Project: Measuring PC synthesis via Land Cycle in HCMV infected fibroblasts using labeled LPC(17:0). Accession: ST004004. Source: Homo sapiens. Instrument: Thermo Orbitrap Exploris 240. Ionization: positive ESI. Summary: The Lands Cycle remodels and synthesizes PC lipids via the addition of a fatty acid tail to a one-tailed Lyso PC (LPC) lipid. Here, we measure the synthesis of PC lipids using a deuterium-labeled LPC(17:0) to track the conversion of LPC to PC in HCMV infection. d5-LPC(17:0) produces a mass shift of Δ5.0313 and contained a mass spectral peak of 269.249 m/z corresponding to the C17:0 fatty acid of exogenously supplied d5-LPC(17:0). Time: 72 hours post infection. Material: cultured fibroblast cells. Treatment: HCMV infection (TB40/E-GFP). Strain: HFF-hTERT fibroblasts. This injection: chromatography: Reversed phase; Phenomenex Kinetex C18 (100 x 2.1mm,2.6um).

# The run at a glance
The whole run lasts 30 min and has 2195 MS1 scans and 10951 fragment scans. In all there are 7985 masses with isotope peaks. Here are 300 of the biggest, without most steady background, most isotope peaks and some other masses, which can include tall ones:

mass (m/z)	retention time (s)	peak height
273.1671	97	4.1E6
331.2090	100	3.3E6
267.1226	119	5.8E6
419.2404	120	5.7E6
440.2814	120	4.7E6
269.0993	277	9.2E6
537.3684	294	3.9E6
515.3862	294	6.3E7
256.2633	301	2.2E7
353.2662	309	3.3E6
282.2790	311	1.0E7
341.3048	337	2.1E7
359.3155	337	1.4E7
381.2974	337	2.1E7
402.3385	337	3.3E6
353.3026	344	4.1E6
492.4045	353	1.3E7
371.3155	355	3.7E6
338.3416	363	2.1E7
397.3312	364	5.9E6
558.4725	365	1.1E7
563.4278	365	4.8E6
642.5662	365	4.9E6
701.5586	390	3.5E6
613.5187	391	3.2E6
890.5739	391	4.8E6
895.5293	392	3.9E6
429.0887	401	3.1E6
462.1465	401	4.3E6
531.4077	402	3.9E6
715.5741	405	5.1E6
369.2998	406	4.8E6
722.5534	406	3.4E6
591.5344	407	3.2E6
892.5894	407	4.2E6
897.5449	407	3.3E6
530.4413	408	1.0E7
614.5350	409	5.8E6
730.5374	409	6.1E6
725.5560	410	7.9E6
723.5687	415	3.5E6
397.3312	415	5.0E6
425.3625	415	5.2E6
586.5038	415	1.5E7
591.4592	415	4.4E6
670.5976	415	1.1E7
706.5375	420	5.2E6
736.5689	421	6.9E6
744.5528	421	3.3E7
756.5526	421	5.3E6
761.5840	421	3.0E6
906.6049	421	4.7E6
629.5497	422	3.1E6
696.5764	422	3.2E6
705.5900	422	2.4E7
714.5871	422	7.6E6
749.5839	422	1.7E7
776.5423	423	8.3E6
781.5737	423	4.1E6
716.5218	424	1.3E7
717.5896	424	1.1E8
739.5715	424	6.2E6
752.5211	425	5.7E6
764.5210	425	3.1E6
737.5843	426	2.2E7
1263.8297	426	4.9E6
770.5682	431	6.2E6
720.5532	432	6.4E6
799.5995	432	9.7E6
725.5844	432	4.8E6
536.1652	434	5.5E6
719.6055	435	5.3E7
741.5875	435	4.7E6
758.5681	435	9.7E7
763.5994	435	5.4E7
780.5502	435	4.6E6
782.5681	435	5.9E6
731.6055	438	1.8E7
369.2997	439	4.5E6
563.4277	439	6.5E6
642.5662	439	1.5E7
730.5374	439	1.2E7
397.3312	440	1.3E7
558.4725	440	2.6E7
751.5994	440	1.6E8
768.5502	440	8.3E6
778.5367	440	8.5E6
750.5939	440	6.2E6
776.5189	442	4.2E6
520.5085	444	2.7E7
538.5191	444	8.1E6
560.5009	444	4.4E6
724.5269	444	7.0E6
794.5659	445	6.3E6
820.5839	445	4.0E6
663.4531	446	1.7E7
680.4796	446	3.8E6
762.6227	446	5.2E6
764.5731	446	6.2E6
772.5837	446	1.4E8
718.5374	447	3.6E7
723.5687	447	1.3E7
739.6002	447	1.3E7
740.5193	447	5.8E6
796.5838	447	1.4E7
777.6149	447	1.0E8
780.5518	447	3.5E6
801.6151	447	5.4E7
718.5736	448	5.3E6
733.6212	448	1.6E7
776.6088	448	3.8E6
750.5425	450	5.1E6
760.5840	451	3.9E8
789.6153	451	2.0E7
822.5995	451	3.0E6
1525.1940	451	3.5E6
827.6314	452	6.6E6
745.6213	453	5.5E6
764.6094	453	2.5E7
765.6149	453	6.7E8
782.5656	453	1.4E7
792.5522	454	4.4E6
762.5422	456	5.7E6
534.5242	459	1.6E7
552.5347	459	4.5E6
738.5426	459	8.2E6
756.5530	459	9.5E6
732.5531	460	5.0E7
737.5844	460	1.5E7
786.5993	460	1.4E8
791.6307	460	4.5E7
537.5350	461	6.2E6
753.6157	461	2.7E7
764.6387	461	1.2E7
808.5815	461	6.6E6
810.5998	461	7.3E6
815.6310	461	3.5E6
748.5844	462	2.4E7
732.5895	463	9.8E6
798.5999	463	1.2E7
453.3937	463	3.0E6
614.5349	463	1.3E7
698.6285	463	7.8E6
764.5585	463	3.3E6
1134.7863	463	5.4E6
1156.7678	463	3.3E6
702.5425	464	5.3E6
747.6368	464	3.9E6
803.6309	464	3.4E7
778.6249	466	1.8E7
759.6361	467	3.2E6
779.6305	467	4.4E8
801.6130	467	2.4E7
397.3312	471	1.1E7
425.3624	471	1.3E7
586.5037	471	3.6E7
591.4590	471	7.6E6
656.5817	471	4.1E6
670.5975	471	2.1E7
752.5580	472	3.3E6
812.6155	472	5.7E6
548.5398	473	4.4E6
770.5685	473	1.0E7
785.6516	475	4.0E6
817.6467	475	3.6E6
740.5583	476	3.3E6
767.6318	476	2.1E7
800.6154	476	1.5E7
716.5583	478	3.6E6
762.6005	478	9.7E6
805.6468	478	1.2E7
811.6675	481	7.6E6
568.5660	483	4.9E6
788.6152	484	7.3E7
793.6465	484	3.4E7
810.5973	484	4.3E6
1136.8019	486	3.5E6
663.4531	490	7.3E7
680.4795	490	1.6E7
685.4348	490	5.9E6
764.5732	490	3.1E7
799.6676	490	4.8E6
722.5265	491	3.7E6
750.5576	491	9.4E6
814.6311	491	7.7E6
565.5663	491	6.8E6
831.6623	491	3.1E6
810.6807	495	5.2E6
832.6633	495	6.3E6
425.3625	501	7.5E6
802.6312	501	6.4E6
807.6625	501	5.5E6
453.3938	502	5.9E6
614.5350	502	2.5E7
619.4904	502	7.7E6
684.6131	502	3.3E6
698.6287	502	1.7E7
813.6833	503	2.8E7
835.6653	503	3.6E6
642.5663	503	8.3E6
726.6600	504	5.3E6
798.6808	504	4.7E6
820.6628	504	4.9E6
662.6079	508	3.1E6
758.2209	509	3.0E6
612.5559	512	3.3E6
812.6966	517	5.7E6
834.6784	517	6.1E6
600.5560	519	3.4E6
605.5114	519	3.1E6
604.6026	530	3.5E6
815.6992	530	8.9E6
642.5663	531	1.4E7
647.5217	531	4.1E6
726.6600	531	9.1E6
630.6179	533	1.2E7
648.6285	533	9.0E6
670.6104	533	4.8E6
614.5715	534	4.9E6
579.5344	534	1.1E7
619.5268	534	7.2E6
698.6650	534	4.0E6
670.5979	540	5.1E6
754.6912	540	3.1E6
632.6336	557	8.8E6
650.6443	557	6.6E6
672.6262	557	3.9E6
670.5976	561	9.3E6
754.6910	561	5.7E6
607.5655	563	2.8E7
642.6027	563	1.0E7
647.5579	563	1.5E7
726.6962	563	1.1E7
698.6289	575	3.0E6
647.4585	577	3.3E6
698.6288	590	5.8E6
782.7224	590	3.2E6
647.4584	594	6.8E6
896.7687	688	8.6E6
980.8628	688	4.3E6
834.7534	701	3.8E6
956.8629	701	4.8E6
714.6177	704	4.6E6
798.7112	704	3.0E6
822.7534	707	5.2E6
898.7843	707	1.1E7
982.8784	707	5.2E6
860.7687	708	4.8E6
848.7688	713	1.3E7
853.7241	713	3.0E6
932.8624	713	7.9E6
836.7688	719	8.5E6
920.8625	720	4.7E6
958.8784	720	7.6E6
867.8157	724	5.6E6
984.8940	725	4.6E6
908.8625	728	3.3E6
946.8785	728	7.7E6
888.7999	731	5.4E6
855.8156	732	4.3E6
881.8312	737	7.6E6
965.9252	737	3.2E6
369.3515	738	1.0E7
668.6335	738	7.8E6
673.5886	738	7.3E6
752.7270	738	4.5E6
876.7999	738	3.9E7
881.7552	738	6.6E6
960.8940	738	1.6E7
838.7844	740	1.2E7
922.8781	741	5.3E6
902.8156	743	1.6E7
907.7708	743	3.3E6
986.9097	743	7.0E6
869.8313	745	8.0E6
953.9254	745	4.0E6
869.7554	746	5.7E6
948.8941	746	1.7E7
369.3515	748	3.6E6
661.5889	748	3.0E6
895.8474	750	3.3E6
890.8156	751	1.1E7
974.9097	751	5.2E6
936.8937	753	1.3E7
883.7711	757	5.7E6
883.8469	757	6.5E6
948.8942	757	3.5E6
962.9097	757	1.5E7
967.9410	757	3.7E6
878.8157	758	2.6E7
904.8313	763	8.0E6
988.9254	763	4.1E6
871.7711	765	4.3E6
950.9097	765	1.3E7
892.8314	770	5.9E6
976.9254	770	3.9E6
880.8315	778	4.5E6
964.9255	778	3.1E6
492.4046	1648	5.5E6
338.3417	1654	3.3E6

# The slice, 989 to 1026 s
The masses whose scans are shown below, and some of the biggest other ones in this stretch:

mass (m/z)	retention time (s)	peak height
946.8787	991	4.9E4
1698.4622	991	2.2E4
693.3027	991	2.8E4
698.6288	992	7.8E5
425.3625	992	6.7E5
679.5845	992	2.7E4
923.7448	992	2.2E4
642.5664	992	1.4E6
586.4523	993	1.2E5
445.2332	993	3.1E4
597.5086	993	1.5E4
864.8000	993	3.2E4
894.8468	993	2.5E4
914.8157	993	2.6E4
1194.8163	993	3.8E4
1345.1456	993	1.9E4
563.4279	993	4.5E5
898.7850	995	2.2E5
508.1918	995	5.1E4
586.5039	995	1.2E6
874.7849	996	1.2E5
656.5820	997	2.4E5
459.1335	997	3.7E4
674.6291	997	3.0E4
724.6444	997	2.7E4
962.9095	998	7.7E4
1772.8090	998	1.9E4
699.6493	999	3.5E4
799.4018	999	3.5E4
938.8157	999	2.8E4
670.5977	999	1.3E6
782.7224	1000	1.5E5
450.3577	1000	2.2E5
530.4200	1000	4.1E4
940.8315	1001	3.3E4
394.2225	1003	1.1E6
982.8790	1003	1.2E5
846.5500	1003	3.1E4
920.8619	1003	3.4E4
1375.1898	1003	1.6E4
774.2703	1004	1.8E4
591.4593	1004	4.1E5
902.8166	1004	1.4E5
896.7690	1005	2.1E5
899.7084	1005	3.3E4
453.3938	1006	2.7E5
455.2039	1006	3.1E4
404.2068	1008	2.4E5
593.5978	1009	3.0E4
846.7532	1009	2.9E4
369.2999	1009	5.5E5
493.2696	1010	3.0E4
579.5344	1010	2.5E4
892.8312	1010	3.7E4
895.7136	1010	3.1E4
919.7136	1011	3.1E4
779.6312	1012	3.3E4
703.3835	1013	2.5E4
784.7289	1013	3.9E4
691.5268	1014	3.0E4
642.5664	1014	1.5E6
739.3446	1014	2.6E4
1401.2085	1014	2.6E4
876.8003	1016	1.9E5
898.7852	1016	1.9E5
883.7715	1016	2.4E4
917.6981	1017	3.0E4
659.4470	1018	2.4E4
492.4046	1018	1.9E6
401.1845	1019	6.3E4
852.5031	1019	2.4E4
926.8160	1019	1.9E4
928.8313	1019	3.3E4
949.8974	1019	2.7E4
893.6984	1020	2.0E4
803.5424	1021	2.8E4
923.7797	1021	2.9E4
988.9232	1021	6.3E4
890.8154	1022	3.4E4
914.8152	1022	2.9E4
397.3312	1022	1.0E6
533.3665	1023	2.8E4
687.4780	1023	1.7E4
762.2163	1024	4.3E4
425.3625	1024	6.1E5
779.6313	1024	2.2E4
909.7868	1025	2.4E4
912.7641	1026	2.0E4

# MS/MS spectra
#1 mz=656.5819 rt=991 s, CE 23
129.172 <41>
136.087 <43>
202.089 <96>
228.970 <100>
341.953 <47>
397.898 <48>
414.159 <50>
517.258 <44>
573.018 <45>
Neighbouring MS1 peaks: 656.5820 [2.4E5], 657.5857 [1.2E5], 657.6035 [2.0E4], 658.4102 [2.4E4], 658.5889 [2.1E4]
Tentative composition C39H78NO6+. This scan alone may not settle the call. Some main peaks are unassigned, so the spectrum may be mixed.

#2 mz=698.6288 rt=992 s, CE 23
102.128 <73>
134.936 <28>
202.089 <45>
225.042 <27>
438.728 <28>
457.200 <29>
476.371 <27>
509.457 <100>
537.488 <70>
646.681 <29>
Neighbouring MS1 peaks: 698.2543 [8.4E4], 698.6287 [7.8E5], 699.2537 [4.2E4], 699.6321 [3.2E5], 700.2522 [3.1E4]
Composition C42H84NO6+; not identified further. Likely class: Glycerolipids.
Annotated peaks: 537.488 = C34H65O4+ | 509.457 = C32H61O4+

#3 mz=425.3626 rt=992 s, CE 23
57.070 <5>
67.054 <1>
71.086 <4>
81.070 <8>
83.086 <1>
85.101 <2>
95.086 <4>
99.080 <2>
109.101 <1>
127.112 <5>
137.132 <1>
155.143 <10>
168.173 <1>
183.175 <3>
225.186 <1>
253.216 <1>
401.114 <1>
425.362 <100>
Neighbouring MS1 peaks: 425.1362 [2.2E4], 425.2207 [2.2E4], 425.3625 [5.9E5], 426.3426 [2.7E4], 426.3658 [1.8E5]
Composition C26H49O4+; not identified further. May be an in-source fragment.
Annotated peaks: 425.362 = C26H49O4+ (precursor) | 253.216 = C16H29O2+ | 183.175 = C12H23O+ | 155.143 = C10H19O+ | 137.132 = C10H17+ | 127.112 = C8H15O+ | 109.101 = C8H13+ | 99.080 = C6H11O+ | 95.086 = C7H11+ | 85.101 = C6H13+ | 83.086 = C6H11+ | 81.070 = C6H9+ | 71.086 = C5H11+ | 67.054 = C5H7+ | 57.070 = C4H9+

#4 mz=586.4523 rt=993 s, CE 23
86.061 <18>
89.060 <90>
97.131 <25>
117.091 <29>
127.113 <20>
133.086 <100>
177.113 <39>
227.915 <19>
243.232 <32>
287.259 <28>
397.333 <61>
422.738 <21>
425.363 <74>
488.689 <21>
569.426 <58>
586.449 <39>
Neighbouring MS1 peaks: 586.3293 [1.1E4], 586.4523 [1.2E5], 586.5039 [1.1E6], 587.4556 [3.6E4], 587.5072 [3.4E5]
[M+NH4]+ of C29H60O10; a weak lead is CCCCCCCCCCCOCCOCCOCCOCCOCCOCCOCCOCCOCCO or something close to it. The spectrum may be mixed.
Annotated peaks: 586.449 = C29H64NO10+ (precursor) | 569.426 = C29H61O10+ loss of NH3 | 425.363 = C26H49O4+ | 287.259 = C17H35O3+ | 243.232 = C15H31O2+ | 177.113 = C8H17O4+ | 133.086 = C6H13O3+ | 127.113 = C8H15O+ | 117.091 = C6H13O2+ | 89.060 = C4H9O2+
Candidates for C29H60O10 [M+NH4]+, with the chance of each: CCCCCCCCCCCOCCOCCOCCOCCOCCOCCOCCOCCOCCO 0.28 | none of these 0.72

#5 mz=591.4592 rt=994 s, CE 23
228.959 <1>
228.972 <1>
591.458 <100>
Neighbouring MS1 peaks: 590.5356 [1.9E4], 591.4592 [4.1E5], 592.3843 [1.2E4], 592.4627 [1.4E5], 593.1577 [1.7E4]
Tentative composition C34H64NaO6+. This scan alone may not settle the call.

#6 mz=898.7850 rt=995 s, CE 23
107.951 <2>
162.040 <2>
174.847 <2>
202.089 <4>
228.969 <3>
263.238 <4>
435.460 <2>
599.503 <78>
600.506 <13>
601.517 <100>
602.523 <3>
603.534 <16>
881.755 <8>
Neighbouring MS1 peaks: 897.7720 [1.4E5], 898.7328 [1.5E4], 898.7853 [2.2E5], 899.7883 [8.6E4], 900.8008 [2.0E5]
Lipid: TG 54:5 (C57H100O6, [M+NH4]+).
Annotated peaks: 603.534 = C39H71O4+ | 601.517 = C39H69O4+ | 599.503 = C39H67O4+

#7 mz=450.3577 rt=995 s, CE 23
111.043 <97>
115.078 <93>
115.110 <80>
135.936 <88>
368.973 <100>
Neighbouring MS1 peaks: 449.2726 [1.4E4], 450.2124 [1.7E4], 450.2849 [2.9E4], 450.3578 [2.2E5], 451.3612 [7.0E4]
Tentative composition C27H48NO4+. This scan alone may not settle the call. Some main peaks are unassigned, so the spectrum may be mixed.

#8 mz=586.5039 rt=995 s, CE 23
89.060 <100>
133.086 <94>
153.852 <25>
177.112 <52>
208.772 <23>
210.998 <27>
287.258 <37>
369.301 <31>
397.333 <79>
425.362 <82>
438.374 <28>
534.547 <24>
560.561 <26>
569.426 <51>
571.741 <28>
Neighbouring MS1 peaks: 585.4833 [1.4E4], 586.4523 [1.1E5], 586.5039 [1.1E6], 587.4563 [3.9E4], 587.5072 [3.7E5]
Tentative composition C34H68NO6+.
Annotated peaks: 425.362 = C26H49O4+ | 369.301 = C22H41O4+ | 287.258 = C17H35O3+

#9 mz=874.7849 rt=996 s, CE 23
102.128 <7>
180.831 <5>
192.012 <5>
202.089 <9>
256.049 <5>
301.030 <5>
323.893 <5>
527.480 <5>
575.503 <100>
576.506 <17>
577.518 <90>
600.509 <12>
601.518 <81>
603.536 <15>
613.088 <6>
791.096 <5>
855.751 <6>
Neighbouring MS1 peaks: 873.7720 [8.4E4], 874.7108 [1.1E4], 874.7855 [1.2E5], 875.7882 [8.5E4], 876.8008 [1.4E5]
triacylglycerol; TG 52:3; C55H100O6; [M+NH4]+.
Annotated peaks: 603.536 = C39H71O4+ | 601.518 = C39H69O4+ | 577.518 = C37H69O4+ | 575.503 = C37H67O4+ | 102.128 = C6H16N+

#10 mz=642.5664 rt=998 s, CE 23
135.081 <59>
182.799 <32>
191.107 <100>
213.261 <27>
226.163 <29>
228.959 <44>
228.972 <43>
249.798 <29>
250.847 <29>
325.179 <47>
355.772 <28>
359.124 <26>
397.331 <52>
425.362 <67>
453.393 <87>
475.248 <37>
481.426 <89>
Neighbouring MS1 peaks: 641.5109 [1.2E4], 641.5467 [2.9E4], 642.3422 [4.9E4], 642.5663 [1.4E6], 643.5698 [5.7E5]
Tentative composition C38H76NO6+.
Annotated peaks: 481.426 = C30H57O4+ | 453.393 = C28H53O4+ | 425.362 = C26H49O4+ | 397.331 = C24H45O4+ | 191.107 = C12H15O2+ | 135.081 = C9H11O+

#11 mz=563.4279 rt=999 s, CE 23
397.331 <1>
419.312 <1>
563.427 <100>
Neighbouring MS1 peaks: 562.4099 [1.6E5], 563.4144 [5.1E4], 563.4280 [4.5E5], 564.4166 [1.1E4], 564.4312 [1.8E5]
Tentative composition C32H60NaO6+.
Annotated peaks: 563.427 = C32H60NaO6+ (precursor) | 397.331 = C24H45O4+

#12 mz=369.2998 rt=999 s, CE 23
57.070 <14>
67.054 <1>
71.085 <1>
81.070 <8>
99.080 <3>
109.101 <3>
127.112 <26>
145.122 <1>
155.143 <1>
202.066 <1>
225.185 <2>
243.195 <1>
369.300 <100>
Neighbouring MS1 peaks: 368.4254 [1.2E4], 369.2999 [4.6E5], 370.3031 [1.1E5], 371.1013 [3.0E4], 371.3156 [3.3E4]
Composition C22H41O4+; not identified further. Likely class: Fatty Acyls. May be an in-source fragment.
Annotated peaks: 369.300 = C22H41O4+ (precursor) | 225.185 = C14H25O2+ | 127.112 = C8H15O+ | 109.101 = C8H13+ | 99.080 = C6H11O+ | 81.070 = C6H9+ | 71.085 = C5H11+ | 57.070 = C4H9+

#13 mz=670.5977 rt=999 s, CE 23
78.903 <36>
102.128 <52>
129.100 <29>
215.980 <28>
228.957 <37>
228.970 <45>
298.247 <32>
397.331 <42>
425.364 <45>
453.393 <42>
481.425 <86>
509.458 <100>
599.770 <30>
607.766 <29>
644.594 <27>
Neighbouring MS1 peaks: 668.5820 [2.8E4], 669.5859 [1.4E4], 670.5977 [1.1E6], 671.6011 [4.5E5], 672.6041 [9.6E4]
Composition C40H80NO6+; not identified further. Likely class: Glycerolipids.
Annotated peaks: 509.458 = C32H61O4+ | 481.425 = C30H57O4+ | 453.393 = C28H53O4+ | 425.364 = C26H49O4+ | 397.331 = C24H45O4+

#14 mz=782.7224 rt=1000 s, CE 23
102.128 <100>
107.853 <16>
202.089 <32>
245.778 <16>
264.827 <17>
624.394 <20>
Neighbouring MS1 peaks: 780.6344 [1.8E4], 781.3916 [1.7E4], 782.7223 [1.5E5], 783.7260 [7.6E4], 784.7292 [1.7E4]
Tentative composition C48H96NO6+.

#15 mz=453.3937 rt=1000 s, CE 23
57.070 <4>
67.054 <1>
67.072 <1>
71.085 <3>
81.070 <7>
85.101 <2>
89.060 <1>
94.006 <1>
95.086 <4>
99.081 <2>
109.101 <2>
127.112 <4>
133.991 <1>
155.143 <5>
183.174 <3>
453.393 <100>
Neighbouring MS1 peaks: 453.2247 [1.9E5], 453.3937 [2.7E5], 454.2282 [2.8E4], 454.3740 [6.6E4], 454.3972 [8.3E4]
Composition C28H53O4+; not identified further. May be an in-source fragment.
Annotated peaks: 453.393 = C28H53O4+ (precursor) | 183.174 = C12H23O+ | 155.143 = C10H19O+ | 127.112 = C8H15O+ | 109.101 = C8H13+ | 99.081 = C6H11O+ | 95.086 = C7H11+ | 85.101 = C6H13+ | 81.070 = C6H9+ | 71.085 = C5H11+ | 67.054 = C5H7+ | 57.070 = C4H9+

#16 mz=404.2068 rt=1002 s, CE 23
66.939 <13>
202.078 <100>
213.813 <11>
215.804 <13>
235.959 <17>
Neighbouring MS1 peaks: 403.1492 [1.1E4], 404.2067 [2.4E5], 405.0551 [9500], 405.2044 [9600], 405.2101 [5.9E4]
Tentative composition C22H30NO6+. This ion alone may not settle the call.
Annotated peaks: 202.078 = C16H10+•

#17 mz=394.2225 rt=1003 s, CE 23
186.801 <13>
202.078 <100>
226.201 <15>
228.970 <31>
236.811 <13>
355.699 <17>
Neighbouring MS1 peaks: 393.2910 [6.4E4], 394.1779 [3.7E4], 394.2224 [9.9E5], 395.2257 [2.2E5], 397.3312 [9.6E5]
Tentative composition C21H32NO6+. This scan alone may not settle the call.
Annotated peaks: 202.078 = C16H10+•

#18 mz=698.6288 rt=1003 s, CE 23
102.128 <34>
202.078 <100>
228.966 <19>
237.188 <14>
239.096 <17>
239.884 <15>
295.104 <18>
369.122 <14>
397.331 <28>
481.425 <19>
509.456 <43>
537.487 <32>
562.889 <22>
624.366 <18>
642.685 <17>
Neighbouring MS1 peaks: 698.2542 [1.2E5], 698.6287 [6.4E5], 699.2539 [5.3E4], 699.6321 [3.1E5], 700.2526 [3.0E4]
Composition C42H84NO6+; not identified further.

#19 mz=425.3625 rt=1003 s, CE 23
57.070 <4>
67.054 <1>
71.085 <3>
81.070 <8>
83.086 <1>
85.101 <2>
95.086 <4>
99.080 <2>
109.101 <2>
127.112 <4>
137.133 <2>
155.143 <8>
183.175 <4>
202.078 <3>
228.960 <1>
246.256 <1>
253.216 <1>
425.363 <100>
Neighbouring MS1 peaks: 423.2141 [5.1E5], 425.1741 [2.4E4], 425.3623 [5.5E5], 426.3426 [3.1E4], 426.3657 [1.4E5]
Composition C26H49O4+; not identified further. May be an in-source fragment.
Annotated peaks: 425.363 = C26H49O4+ (precursor) | 253.216 = C16H29O2+ | 183.175 = C12H23O+ | 155.143 = C10H19O+ | 137.133 = C10H17+ | 127.112 = C8H15O+ | 109.101 = C8H13+ | 99.080 = C6H11O+ | 95.086 = C7H11+ | 85.101 = C6H13+ | 83.086 = C6H11+ | 81.070 = C6H9+ | 71.085 = C5H11+ | 67.054 = C5H7+ | 57.070 = C4H9+

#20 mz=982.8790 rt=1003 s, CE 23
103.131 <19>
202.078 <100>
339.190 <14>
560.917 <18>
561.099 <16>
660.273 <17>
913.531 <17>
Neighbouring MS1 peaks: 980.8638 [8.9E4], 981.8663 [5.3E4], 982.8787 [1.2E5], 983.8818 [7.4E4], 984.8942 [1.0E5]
Ion C63H116NO6+, likely [M+NH4]+ of C63H112O6; structure open. Some main peaks are unassigned, so the spectrum may be mixed.

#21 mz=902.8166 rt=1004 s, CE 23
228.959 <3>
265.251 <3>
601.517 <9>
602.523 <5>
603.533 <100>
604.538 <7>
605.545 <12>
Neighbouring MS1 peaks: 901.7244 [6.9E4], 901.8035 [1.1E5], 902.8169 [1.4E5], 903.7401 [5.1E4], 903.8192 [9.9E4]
[M+NH4]+ of TG 54:3, C57H104O6 (rule-based lipid annotation). Sum composition; the individual chains are not resolved.
Annotated peaks: 603.533 = C39H71O4+

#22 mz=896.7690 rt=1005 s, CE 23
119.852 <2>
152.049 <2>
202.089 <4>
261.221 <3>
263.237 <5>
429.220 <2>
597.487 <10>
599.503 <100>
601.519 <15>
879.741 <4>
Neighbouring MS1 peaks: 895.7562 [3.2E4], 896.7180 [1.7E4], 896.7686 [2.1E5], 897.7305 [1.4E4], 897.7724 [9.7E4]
Level 3: TG 54:6 | C57H98O6 | [M+NH4]+.
Annotated peaks: 879.741 = C57H99O6+ loss of NH3 | 601.519 = C39H69O4+ | 599.503 = C39H67O4+ | 597.487 = C39H65O4+ | 263.237 = C18H31O+

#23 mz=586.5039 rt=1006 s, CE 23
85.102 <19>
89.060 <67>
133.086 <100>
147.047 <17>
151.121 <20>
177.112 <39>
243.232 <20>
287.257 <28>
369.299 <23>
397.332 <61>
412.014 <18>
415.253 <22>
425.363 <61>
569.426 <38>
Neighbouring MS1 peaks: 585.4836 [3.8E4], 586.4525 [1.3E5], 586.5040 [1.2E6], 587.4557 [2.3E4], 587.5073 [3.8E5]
Tentative composition C34H68NO6+.
Annotated peaks: 425.363 = C26H49O4+ | 397.332 = C24H45O4+ | 369.299 = C22H41O4+ | 287.257 = C17H35O3+ | 243.232 = C15H31O2+ | 85.102 = C6H13+

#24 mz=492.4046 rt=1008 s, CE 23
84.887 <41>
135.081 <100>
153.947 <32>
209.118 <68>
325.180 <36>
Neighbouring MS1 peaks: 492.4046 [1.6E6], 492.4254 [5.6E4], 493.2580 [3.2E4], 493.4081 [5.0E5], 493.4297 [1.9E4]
Composition C30H54NO4+; not identified further.
Annotated peaks: 209.118 = C12H17O3+ | 135.081 = C9H11O+

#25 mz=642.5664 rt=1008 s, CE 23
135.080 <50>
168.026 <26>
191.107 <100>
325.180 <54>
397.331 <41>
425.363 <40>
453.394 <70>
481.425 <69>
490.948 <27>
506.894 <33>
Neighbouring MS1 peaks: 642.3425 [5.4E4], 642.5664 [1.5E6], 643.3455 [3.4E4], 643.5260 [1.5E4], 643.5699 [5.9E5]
Tentative composition C38H76NO6+.
Annotated peaks: 481.425 = C30H57O4+ | 453.394 = C28H53O4+ | 425.363 = C26H49O4+ | 397.331 = C24H45O4+ | 191.107 = C12H15O2+ | 135.080 = C9H11O+

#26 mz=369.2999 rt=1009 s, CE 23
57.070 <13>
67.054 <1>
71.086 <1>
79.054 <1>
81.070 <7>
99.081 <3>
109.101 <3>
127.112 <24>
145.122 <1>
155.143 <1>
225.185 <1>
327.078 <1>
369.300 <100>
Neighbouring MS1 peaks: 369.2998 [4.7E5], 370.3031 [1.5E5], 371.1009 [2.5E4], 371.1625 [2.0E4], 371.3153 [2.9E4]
Composition C22H41O4+; not identified further. Likely class: Fatty Acyls. May be an in-source fragment.
Annotated peaks: 369.300 = C22H41O4+ (precursor) | 225.185 = C14H25O2+ | 155.143 = C10H19O+ | 127.112 = C8H15O+ | 109.101 = C8H13+ | 99.081 = C6H11O+ | 81.070 = C6H9+ | 67.054 = C5H7+ | 57.070 = C4H9+

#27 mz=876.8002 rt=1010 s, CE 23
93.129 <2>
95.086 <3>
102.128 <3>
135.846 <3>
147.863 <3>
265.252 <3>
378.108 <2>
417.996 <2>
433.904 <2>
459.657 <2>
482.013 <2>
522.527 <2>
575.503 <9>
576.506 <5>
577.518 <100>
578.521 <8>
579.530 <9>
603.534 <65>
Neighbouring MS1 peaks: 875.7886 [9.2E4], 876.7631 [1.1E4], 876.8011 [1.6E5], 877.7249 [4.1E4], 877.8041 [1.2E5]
Lipid: TG 52:2 (C55H102O6, [M+NH4]+).
Annotated peaks: 603.534 = C39H71O4+ | 577.518 = C37H69O4+ | 575.503 = C37H67O4+

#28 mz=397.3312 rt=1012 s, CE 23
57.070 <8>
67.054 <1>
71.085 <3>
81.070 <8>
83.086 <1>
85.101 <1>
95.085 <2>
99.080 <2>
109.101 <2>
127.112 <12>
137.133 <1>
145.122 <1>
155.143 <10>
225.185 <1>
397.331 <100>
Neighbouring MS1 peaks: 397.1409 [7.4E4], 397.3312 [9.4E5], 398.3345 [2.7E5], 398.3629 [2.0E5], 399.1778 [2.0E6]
Composition C24H45O4+; not identified further. Likely class: Fatty Acyls. May be an in-source fragment.
Annotated peaks: 397.331 = C24H45O4+ (precursor) | 225.185 = C14H25O2+ | 155.143 = C10H19O+ | 145.122 = C8H17O2+ | 137.133 = C10H17+ | 127.112 = C8H15O+ | 109.101 = C8H13+ | 99.080 = C6H11O+ | 95.085 = C7H11+ | 85.101 = C6H13+ | 83.086 = C6H11+ | 81.070 = C6H9+ | 71.085 = C5H11+ | 67.054 = C5H7+ | 57.070 = C4H9+

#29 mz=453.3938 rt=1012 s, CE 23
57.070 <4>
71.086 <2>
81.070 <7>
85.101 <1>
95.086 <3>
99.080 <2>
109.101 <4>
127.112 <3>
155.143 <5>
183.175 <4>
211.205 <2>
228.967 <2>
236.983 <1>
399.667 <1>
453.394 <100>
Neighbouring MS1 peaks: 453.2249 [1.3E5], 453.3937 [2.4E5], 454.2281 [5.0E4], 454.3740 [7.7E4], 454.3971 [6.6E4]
Composition C28H53O4+; not identified further. May be an in-source fragment.
Annotated peaks: 453.394 = C28H53O4+ (precursor) | 211.205 = C14H27O+ | 183.175 = C12H23O+ | 155.143 = C10H19O+ | 127.112 = C8H15O+ | 109.101 = C8H13+ | 99.080 = C6H11O+ | 95.086 = C7H11+ | 85.101 = C6H13+ | 81.070 = C6H9+ | 71.086 = C5H11+ | 57.070 = C4H9+

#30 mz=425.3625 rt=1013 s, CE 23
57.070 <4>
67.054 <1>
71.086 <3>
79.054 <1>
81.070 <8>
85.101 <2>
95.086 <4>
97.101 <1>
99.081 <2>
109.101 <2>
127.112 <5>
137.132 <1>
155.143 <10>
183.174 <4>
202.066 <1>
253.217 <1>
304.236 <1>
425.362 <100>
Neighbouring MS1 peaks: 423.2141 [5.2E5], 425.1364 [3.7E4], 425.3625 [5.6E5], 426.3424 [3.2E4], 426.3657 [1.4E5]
Composition C26H49O4+; not identified further. May be an in-source fragment.
Annotated peaks: 425.362 = C26H49O4+ (precursor) | 253.217 = C16H29O2+ | 183.174 = C12H23O+ | 155.143 = C10H19O+ | 137.132 = C10H17+ | 127.112 = C8H15O+ | 109.101 = C8H13+ | 99.081 = C6H11O+ | 97.101 = C7H13+ | 95.086 = C7H11+ | 85.101 = C6H13+ | 81.070 = C6H9+ | 79.054 = C6H7+ | 71.086 = C5H11+ | 67.054 = C5H7+ | 57.070 = C4H9+

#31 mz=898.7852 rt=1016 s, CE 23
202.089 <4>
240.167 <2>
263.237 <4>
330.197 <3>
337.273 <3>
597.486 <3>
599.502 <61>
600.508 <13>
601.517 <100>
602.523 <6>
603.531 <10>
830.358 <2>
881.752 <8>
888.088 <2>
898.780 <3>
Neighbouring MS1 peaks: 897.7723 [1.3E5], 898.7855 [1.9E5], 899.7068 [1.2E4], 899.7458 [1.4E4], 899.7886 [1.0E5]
[M+NH4]+ of TG 54:5, C57H100O6 (rule-based lipid annotation).
Annotated peaks: 898.780 = C57H104NO6+ (precursor) | 599.502 = C39H67O4+

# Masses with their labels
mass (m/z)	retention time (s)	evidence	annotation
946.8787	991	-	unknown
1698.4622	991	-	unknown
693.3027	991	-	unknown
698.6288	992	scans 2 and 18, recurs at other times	C42H84NO6+ (perhaps background, or a peak's tail)
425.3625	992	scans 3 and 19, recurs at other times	C26H49O4+ (perhaps background, or a peak's tail)
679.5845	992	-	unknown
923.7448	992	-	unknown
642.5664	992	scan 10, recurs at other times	tentatively C38H76NO6+ (perhaps background, or a peak's tail)
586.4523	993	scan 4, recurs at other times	tentatively CCCCCCCCCCCOCCOCCOCCOCCOCCOCCOCCOCCOCCO or an isomer, C29H60O10 [M+NH4]+ (the spectrum may be mixed), usually a lab contaminant (perhaps background, or a peak's tail)
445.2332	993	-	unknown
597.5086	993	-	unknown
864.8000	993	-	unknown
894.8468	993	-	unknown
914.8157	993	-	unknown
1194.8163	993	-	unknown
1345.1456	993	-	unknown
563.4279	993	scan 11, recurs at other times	tentatively C32H60NaO6+ (perhaps background, or a peak's tail)
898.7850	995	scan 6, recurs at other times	TG 54:5, C57H100O6 [M+NH4]+ (perhaps background, or a peak's tail)
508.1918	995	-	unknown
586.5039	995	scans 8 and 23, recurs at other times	tentatively C34H68NO6+ (perhaps background, or a peak's tail)
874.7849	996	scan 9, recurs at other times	TG 52:3, C55H100O6 [M+NH4]+ (perhaps background, or a peak's tail)
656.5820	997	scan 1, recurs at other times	tentatively C39H78NO6+ (the spectrum may be mixed) (perhaps background, or a peak's tail)
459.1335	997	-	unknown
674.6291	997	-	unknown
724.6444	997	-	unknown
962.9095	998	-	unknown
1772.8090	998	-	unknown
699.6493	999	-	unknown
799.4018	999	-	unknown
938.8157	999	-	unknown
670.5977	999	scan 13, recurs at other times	C40H80NO6+ (perhaps background, or a peak's tail)
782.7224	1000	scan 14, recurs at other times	tentatively C48H96NO6+ (perhaps background, or a peak's tail)
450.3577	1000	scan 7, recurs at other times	tentatively C27H48NO4+ (the spectrum may be mixed) (perhaps background, or a peak's tail)
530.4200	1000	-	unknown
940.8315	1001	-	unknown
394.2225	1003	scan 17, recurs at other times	tentatively C21H32NO6+ (perhaps background, or a peak's tail)
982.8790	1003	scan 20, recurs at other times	probably C63H112O6 [M+NH4]+ (the spectrum may be mixed) (perhaps background, or a peak's tail)
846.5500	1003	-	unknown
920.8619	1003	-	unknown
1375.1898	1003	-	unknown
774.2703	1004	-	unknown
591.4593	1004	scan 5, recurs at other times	tentatively C34H64NaO6+ (perhaps background, or a peak's tail)
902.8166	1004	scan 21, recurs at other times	TG 54:3, C57H104O6 [M+NH4]+ (perhaps background, or a peak's tail)
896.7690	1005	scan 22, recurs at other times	TG 54:6, C57H98O6 [M+NH4]+ (perhaps background, or a peak's tail)
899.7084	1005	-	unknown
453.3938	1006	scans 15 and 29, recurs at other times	C28H53O4+ (perhaps background, or a peak's tail)
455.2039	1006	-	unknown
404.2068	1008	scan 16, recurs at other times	tentatively C22H30NO6+ (perhaps background, or a peak's tail)
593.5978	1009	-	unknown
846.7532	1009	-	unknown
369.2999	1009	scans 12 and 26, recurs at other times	C22H41O4+ (perhaps background, or a peak's tail)
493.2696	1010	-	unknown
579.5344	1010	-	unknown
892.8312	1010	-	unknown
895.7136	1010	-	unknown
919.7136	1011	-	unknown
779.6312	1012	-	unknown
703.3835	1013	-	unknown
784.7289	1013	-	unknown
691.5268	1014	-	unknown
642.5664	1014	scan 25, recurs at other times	tentatively C38H76NO6+ (perhaps background, or a peak's tail)
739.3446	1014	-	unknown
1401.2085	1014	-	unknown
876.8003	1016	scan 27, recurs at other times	TG 52:2, C55H102O6 [M+NH4]+ (perhaps background, or a peak's tail)
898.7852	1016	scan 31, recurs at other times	TG 54:5, C57H100O6 [M+NH4]+ (perhaps background, or a peak's tail)
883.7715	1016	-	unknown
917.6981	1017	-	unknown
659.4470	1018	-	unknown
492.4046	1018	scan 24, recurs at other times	C30H54NO4+ (perhaps background, or a peak's tail)
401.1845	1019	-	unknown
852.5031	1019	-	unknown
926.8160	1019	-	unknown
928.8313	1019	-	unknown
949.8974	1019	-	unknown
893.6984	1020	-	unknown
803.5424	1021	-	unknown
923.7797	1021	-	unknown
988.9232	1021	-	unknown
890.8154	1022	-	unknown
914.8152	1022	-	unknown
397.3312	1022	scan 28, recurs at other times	C24H45O4+ (perhaps background, or a peak's tail)
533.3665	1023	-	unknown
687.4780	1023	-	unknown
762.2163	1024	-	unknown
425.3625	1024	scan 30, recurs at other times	C26H49O4+ (perhaps background, or a peak's tail)
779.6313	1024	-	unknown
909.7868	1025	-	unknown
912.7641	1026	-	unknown